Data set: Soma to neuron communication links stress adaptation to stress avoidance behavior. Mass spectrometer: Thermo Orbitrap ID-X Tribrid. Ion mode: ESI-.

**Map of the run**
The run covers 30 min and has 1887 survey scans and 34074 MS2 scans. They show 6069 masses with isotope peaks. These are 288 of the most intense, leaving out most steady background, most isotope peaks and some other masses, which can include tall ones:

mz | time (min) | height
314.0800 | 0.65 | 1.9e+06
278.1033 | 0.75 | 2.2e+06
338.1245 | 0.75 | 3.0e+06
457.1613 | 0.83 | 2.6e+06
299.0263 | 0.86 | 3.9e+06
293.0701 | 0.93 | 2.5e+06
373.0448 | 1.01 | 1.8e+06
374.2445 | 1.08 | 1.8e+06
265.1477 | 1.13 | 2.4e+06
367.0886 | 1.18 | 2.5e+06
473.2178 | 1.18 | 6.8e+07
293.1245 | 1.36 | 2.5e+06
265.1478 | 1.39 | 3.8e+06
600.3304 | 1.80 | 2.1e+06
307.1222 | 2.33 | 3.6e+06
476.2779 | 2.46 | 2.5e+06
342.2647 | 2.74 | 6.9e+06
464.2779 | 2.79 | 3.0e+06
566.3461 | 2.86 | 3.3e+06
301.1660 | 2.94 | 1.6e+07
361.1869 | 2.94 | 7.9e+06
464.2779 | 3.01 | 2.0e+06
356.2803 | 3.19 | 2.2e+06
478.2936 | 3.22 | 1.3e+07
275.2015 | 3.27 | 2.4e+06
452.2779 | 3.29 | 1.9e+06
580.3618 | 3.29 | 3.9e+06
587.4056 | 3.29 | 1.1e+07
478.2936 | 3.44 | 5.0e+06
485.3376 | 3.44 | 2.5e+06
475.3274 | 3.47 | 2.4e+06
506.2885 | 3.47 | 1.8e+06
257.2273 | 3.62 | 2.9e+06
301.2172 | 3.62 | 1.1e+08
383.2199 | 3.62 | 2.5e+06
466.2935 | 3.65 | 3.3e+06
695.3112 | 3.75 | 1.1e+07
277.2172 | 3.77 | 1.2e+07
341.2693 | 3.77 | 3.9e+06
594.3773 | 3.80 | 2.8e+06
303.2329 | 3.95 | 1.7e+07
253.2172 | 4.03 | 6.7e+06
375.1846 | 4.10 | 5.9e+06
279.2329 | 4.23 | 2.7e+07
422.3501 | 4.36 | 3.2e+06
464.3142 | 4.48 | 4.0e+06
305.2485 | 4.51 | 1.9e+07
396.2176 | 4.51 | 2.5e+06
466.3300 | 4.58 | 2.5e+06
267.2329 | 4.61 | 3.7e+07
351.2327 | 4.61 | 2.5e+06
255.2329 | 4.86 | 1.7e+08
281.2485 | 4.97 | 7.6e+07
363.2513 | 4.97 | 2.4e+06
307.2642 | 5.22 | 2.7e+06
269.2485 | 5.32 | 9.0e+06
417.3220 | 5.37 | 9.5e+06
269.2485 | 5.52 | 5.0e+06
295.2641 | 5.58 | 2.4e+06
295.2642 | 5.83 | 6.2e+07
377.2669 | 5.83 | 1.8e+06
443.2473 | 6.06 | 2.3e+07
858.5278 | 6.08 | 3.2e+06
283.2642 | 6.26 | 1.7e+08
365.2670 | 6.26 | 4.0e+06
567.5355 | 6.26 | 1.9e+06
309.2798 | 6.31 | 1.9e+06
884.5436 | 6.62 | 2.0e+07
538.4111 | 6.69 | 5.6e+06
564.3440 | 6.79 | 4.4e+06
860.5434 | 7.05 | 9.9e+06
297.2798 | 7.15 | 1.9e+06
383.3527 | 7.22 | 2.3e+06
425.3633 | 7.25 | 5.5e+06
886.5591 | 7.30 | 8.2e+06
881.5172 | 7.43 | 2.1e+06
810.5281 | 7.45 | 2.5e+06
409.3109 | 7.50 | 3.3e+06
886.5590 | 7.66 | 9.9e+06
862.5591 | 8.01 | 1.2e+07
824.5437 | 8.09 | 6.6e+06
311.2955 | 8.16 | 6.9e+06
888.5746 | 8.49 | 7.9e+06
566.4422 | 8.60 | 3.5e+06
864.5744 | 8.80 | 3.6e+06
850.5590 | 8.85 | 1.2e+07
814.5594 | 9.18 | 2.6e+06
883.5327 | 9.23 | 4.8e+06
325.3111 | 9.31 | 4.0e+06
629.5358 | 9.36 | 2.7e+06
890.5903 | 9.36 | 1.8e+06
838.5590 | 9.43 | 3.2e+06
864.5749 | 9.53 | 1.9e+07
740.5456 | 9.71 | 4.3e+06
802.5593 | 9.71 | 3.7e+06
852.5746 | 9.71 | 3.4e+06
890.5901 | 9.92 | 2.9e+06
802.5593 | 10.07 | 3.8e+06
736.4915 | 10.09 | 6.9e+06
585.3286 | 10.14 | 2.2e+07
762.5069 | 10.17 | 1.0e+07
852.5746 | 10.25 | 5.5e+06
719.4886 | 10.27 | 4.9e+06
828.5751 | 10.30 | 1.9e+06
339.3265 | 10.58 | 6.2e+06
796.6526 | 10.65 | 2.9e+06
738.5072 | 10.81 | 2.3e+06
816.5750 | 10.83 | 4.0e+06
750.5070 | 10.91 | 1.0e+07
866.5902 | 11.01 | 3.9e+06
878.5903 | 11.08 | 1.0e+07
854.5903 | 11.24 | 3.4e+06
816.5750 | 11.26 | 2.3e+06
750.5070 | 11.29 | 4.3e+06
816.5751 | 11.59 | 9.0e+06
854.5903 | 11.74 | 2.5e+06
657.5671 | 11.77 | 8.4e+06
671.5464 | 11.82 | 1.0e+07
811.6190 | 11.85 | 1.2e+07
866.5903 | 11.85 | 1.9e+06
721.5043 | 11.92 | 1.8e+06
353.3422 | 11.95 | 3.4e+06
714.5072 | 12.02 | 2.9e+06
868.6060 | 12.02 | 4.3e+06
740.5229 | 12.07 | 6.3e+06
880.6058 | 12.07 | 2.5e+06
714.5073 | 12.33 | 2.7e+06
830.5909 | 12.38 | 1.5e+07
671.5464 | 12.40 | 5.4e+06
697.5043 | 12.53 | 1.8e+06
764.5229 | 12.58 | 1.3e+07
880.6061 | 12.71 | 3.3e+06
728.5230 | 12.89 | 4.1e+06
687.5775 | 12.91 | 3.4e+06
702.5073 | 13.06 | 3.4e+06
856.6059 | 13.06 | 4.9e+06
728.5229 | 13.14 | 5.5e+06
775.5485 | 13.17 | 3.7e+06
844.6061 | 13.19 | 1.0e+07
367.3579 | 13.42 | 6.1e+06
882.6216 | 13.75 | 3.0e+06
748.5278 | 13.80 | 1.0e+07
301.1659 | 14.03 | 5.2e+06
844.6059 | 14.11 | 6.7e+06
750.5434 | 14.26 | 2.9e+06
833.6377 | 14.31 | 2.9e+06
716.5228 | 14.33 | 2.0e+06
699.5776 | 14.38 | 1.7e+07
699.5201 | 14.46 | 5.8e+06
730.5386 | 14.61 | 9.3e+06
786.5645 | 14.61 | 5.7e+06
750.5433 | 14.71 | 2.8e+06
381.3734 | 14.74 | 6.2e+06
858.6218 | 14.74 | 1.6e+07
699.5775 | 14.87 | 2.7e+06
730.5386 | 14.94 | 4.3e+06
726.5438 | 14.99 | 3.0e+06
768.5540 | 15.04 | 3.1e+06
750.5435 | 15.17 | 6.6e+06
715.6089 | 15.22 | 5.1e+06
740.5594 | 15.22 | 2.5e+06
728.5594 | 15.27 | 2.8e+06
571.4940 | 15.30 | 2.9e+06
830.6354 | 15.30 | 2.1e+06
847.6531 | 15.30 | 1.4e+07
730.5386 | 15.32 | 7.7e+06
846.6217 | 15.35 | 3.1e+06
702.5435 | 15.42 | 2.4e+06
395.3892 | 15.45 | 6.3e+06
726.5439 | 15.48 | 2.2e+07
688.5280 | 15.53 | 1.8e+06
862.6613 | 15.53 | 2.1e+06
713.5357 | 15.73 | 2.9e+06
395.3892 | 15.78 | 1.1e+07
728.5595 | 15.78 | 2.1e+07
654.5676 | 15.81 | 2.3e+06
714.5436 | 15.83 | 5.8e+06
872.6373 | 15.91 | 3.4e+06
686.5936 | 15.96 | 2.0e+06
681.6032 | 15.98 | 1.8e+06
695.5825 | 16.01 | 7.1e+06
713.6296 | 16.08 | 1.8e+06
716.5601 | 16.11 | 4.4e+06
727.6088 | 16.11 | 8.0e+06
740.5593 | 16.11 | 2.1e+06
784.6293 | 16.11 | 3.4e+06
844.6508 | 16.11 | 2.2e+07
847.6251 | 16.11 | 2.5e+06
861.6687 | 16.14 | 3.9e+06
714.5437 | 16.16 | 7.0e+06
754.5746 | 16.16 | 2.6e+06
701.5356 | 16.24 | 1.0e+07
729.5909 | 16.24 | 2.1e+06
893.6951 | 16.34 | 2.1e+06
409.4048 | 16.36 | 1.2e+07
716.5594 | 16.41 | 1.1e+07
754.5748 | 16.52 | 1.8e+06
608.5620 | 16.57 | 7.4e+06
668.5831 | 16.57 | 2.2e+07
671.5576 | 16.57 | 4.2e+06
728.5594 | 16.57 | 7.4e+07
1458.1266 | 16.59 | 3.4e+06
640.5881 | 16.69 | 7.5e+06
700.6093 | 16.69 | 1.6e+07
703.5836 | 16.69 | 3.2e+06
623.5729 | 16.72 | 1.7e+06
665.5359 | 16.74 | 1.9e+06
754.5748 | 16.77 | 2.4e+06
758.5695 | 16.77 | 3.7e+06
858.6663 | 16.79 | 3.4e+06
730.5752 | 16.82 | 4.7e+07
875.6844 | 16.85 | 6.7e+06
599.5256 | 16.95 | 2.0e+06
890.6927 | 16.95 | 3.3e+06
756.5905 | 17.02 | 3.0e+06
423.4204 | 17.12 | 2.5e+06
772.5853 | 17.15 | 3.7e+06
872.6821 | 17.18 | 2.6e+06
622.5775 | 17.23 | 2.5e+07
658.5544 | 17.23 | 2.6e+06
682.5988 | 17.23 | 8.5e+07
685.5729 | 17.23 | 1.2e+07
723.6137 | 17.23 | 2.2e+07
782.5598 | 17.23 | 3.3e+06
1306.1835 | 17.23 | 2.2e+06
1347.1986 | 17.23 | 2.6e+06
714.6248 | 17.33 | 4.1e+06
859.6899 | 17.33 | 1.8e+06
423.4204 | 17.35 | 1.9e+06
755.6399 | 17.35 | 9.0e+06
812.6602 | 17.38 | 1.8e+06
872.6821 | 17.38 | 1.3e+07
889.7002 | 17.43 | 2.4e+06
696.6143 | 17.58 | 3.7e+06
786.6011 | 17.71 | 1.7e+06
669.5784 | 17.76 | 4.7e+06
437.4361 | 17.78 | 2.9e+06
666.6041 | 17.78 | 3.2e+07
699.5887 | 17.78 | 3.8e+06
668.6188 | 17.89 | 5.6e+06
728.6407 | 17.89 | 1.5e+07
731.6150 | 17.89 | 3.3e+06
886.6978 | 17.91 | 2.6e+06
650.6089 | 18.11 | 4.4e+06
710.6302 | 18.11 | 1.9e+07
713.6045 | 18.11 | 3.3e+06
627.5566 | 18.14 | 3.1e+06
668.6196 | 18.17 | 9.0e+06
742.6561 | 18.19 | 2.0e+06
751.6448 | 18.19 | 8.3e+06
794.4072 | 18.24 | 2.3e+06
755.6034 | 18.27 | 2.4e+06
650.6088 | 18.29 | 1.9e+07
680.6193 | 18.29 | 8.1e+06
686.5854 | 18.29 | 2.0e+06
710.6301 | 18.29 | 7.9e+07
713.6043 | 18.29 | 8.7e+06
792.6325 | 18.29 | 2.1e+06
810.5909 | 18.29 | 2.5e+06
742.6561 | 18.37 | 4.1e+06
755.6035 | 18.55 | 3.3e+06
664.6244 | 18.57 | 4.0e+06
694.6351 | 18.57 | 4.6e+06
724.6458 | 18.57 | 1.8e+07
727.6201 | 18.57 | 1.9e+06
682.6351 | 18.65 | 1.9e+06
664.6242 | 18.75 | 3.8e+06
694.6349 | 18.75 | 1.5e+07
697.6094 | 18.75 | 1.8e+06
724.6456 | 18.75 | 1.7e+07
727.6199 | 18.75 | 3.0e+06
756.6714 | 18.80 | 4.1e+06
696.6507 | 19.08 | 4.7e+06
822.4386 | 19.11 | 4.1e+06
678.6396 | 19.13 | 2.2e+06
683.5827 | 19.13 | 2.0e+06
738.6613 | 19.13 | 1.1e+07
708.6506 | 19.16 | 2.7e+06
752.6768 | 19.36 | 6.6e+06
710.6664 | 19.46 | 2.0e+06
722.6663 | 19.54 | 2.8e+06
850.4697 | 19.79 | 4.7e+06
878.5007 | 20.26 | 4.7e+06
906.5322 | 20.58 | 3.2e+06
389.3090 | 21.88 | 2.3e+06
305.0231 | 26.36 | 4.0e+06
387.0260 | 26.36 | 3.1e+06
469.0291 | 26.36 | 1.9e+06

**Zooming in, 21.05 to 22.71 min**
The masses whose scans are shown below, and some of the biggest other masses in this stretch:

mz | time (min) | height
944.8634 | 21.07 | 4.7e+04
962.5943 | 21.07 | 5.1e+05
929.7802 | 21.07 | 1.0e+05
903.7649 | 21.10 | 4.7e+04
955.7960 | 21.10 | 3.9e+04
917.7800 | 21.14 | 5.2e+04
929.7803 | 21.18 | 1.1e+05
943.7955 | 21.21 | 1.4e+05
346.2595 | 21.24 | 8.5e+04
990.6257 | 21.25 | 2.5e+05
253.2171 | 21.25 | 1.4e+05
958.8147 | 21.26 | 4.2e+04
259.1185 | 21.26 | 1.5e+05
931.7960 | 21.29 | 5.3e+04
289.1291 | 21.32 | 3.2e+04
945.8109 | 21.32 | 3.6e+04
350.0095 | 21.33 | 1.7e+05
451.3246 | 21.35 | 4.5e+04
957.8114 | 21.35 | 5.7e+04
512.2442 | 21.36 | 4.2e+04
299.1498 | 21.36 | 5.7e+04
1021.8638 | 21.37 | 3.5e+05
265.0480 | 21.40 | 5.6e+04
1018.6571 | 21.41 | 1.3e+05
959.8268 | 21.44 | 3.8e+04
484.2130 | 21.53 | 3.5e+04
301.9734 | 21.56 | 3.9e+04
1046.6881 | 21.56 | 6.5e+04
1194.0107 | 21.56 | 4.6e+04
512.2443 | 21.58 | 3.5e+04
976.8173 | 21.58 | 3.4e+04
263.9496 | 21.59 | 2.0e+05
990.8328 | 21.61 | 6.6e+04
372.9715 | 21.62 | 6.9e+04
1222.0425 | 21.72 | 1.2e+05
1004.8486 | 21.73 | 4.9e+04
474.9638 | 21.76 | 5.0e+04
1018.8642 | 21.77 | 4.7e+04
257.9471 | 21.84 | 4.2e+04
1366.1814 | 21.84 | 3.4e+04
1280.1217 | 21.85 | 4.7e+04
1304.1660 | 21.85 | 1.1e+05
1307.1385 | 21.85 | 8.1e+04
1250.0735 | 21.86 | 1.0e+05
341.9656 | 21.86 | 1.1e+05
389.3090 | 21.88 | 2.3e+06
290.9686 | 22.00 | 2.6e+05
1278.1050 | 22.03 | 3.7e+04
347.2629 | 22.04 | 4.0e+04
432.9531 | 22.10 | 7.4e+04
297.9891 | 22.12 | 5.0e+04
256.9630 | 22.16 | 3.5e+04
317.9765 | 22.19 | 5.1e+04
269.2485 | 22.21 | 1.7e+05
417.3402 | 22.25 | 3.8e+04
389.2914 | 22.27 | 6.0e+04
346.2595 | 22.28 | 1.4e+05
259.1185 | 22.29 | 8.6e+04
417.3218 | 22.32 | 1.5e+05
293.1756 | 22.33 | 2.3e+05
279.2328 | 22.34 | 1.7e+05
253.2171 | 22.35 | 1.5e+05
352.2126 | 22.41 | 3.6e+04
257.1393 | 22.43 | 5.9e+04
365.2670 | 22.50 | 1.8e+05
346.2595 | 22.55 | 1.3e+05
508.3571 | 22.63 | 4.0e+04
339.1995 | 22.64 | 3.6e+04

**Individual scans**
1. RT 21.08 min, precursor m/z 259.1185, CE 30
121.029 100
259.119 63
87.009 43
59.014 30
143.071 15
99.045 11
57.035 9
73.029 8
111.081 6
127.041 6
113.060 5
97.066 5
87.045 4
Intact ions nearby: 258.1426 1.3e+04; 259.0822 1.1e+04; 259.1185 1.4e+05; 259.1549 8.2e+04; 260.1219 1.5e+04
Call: The ion is C12H19O6-. (p = 0.97)

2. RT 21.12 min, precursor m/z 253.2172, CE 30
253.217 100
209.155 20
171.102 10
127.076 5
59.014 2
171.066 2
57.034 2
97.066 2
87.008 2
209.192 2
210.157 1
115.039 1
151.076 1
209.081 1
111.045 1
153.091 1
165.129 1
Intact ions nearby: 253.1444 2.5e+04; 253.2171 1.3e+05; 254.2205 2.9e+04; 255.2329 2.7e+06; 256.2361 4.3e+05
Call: Likely formula C16H30O2 ([M-H]-, ion C16H29O2-). (p = 0.96)

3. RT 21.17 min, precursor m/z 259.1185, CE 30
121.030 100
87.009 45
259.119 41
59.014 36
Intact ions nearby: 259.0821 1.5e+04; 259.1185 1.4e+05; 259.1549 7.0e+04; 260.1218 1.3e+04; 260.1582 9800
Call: Fragment formulas: 121.030 C7H5O2-, 87.009 C3H3O3-, 59.014 C2H3O2-. The ion is C12H19O6-. (p = 0.94)

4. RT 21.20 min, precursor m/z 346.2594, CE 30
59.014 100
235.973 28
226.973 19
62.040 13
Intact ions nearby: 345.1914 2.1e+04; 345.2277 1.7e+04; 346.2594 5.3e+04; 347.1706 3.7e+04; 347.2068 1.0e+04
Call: The ion is C18H36NO5-. (p = 0.95)

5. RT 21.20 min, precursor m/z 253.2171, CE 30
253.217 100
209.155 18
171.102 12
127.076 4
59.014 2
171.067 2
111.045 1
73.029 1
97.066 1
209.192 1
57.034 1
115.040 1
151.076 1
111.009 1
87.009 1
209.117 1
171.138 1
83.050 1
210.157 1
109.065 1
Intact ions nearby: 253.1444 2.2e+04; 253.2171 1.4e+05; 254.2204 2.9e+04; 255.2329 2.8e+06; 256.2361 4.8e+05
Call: Assigned ions: 209.155 C13H21O2-, 127.076 C7H11O2-, 111.045 C6H7O2-, 59.014 C2H3O2-. Likely formula C16H30O2 ([M-H]-, ion C16H29O2-). (p = 0.96) Class: Fatty Acyls.

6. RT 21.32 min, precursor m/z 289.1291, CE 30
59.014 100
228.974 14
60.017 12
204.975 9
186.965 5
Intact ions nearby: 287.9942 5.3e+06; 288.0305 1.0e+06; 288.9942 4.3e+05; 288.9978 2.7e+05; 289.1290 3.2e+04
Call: Tentative composition C13H21O7-. This ion alone may not settle the call. (p = 0.90) The spectrum may be mixed.

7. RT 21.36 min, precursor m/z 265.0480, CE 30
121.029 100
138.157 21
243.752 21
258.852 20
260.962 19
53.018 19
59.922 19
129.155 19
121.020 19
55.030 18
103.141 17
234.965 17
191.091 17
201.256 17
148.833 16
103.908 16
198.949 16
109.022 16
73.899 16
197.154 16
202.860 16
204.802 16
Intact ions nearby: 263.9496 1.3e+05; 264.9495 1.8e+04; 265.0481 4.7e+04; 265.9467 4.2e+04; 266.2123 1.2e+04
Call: Tentative formulas, best first: C9H14O7P-, score 0.16. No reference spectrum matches.

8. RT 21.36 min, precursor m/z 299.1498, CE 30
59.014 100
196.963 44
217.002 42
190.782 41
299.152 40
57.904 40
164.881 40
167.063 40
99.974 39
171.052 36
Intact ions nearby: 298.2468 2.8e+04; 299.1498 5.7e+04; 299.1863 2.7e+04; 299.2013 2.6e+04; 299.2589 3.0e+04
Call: Tentative composition C15H23O6-. This scan alone may not settle the call. The spectrum may be mixed.

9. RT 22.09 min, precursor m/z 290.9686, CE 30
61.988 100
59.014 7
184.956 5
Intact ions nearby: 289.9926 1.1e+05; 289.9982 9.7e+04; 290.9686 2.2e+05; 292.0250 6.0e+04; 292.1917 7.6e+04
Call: Tentative formulas, best first: C8H5Cl2N4O4-, score 0.18. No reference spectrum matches.

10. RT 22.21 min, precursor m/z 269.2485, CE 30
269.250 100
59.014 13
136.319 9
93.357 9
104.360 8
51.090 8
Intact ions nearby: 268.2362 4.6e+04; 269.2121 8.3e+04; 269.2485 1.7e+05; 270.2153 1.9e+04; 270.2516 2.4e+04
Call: Tentative composition C17H33O2-. This scan alone may not settle the call.

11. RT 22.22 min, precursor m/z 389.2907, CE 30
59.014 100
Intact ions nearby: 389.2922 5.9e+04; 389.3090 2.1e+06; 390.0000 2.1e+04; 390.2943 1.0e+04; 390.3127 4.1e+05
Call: Tentative composition C21H41O6-. This scan alone may not settle the call. (p = 0.83) The spectrum may be mixed.

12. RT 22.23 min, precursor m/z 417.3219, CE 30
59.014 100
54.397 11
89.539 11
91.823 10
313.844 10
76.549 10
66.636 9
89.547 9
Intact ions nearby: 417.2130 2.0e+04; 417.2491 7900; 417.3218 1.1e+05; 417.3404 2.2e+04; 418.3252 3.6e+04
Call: The ion is C23H45O6-. This scan alone may not settle the call. (p = 0.95)

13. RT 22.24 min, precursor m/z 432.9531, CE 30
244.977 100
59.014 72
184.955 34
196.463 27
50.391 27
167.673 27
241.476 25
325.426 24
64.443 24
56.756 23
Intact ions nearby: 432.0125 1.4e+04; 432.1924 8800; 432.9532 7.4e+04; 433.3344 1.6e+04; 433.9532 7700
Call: Reads as inorganic or metal-containing ion. (p = 0.80)

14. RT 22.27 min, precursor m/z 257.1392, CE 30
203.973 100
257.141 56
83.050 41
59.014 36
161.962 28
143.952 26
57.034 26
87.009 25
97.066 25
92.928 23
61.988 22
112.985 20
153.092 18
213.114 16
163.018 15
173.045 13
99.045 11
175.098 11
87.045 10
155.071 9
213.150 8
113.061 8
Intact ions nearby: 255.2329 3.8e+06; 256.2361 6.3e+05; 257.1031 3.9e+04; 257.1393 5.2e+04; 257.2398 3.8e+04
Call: Tentative composition C13H21O5-. The spectrum may be mixed.

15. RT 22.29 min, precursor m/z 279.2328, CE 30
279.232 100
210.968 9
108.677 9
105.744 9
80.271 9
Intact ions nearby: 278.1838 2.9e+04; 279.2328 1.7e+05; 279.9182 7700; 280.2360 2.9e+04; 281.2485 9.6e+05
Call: The ion is C18H31O2-. This scan alone may not settle the call.

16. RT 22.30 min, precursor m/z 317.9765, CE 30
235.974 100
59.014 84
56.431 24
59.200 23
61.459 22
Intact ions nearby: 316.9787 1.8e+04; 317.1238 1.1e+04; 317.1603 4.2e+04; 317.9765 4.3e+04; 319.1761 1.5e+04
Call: Reads as salt cluster ion (C6H11NO8PNaK-). (p = 0.95)

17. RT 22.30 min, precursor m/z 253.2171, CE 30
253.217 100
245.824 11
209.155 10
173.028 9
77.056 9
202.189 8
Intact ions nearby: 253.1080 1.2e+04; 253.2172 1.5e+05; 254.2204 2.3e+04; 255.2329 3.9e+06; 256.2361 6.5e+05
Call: The ion is C16H29O2-. This scan alone may not settle the call.

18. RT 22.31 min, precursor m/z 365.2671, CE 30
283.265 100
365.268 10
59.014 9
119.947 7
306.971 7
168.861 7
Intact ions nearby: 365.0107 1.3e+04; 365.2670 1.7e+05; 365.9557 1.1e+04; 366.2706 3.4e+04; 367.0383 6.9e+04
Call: Tentative composition C20H38NaO4-. This ion alone may not settle the call. (p = 0.82)

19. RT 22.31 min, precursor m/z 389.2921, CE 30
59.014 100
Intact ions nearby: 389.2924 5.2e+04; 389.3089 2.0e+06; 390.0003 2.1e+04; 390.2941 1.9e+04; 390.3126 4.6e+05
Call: Tentative composition C21H41O6-. (p = 0.82) The spectrum may be mixed.

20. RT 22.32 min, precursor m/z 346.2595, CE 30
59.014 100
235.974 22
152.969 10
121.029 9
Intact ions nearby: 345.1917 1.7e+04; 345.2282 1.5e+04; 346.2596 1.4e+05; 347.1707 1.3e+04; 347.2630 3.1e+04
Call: Fragments: 121.029 C7H5O2-, 59.014 C2H3O2-. The ion is C18H36NO5-. (p = 0.98).
Ranked candidates for C16H33NO3 [M+CH3COO]-: Lauryl diethanolamide, CCCCCCCCCCCC(=O)N(CCO)CCO 0.28; N-[2-(2-hydroxyethoxy)ethyl]dodecanamide, CCCCCCCCCCCC(=O)NCCOCCO 0.04; something else 0.68

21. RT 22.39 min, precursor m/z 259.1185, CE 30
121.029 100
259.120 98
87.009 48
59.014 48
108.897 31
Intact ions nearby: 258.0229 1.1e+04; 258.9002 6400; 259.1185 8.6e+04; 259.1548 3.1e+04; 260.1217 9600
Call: Assigned product ions: 121.029 C7H5O2-, 87.009 C3H3O3-. The ion is C12H19O6-. (p = 0.94)

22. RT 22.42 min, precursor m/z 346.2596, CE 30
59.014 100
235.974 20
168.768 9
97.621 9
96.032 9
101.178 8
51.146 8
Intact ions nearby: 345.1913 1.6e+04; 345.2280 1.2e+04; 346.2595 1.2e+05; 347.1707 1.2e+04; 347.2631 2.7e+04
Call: Tentative composition C18H36NO5-. (p = 0.69)

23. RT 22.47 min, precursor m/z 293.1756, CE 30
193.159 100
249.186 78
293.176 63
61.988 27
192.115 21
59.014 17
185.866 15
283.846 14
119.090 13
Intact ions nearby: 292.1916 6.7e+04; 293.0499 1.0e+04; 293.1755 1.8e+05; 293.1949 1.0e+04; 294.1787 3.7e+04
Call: The ion is C17H25O4-. (p = 0.99)

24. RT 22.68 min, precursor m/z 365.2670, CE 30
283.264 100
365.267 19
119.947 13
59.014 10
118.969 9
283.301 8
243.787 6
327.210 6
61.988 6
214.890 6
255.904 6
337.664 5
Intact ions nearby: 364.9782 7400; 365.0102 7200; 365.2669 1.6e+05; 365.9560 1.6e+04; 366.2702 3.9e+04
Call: Tentative composition C20H38NaO4-. This ion alone may not settle the call. (p = 0.84)

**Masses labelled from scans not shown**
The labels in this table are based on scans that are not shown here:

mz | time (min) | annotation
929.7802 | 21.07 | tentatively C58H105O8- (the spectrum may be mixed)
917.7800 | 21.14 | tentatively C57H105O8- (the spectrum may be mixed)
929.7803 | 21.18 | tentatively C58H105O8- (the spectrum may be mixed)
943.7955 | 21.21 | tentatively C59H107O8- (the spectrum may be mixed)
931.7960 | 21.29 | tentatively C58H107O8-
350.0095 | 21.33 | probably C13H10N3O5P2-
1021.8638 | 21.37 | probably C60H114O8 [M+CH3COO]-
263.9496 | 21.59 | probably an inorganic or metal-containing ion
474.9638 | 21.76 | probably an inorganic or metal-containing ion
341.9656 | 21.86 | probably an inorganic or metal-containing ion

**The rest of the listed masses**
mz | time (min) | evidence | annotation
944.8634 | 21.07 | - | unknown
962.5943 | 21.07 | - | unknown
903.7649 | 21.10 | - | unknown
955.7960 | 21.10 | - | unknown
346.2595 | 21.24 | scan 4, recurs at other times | C18H36NO5- (perhaps background, or a peak's tail)
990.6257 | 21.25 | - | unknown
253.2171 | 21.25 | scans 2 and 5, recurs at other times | probably C16H30O2 [M-H]- (perhaps background, or a peak's tail)
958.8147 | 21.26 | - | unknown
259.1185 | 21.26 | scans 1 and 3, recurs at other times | C12H19O6- (perhaps background, or a peak's tail)
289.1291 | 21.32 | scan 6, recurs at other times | tentatively C13H21O7- (the spectrum may be mixed) (perhaps background, or a peak's tail)
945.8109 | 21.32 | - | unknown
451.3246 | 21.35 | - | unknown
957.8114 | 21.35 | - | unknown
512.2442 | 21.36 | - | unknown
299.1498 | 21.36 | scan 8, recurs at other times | tentatively C15H23O6- (the spectrum may be mixed) (perhaps background, or a peak's tail)
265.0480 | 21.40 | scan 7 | unknown
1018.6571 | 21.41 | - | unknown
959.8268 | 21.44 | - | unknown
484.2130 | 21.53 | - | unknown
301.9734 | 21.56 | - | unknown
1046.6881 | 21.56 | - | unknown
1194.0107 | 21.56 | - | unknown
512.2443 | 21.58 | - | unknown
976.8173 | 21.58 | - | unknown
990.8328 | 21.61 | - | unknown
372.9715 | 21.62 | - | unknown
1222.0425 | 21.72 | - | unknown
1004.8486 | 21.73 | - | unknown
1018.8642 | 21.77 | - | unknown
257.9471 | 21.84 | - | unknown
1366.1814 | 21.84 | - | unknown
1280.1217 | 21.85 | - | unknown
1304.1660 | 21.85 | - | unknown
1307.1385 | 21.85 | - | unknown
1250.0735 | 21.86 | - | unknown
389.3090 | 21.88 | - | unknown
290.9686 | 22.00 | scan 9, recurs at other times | unknown (perhaps background, or a peak's tail)
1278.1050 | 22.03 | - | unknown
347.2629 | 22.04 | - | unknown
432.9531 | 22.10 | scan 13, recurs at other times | probably an inorganic or metal-containing ion (perhaps background, or a peak's tail)
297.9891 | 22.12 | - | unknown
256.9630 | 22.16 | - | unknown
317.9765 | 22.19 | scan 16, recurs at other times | probably a salt cluster ion (perhaps background, or a peak's tail)
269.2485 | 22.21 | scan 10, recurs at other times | tentatively C17H33O2- (perhaps background, or a peak's tail)
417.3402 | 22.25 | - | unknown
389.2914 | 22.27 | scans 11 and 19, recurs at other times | tentatively C21H41O6- (the spectrum may be mixed) (perhaps background, or a peak's tail)
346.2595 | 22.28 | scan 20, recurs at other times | C18H36NO5- (perhaps background, or a peak's tail)
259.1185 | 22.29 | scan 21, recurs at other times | C12H19O6- (perhaps background, or a peak's tail)
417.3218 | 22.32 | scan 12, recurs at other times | probably C23H45O6- (perhaps background, or a peak's tail)
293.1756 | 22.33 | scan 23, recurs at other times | C17H25O4- (perhaps background, or a peak's tail)
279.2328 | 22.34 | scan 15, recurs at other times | probably C18H31O2- (perhaps background, or a peak's tail)
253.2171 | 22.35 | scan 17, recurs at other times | probably C16H29O2- (perhaps background, or a peak's tail)
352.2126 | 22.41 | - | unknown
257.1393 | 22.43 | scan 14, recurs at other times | tentatively C13H21O5- (the spectrum may be mixed) (perhaps background, or a peak's tail)
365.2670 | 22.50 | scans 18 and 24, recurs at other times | tentatively C20H38NaO4- (perhaps background, or a peak's tail)
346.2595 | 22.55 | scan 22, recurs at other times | tentatively C18H36NO5- (perhaps background, or a peak's tail)
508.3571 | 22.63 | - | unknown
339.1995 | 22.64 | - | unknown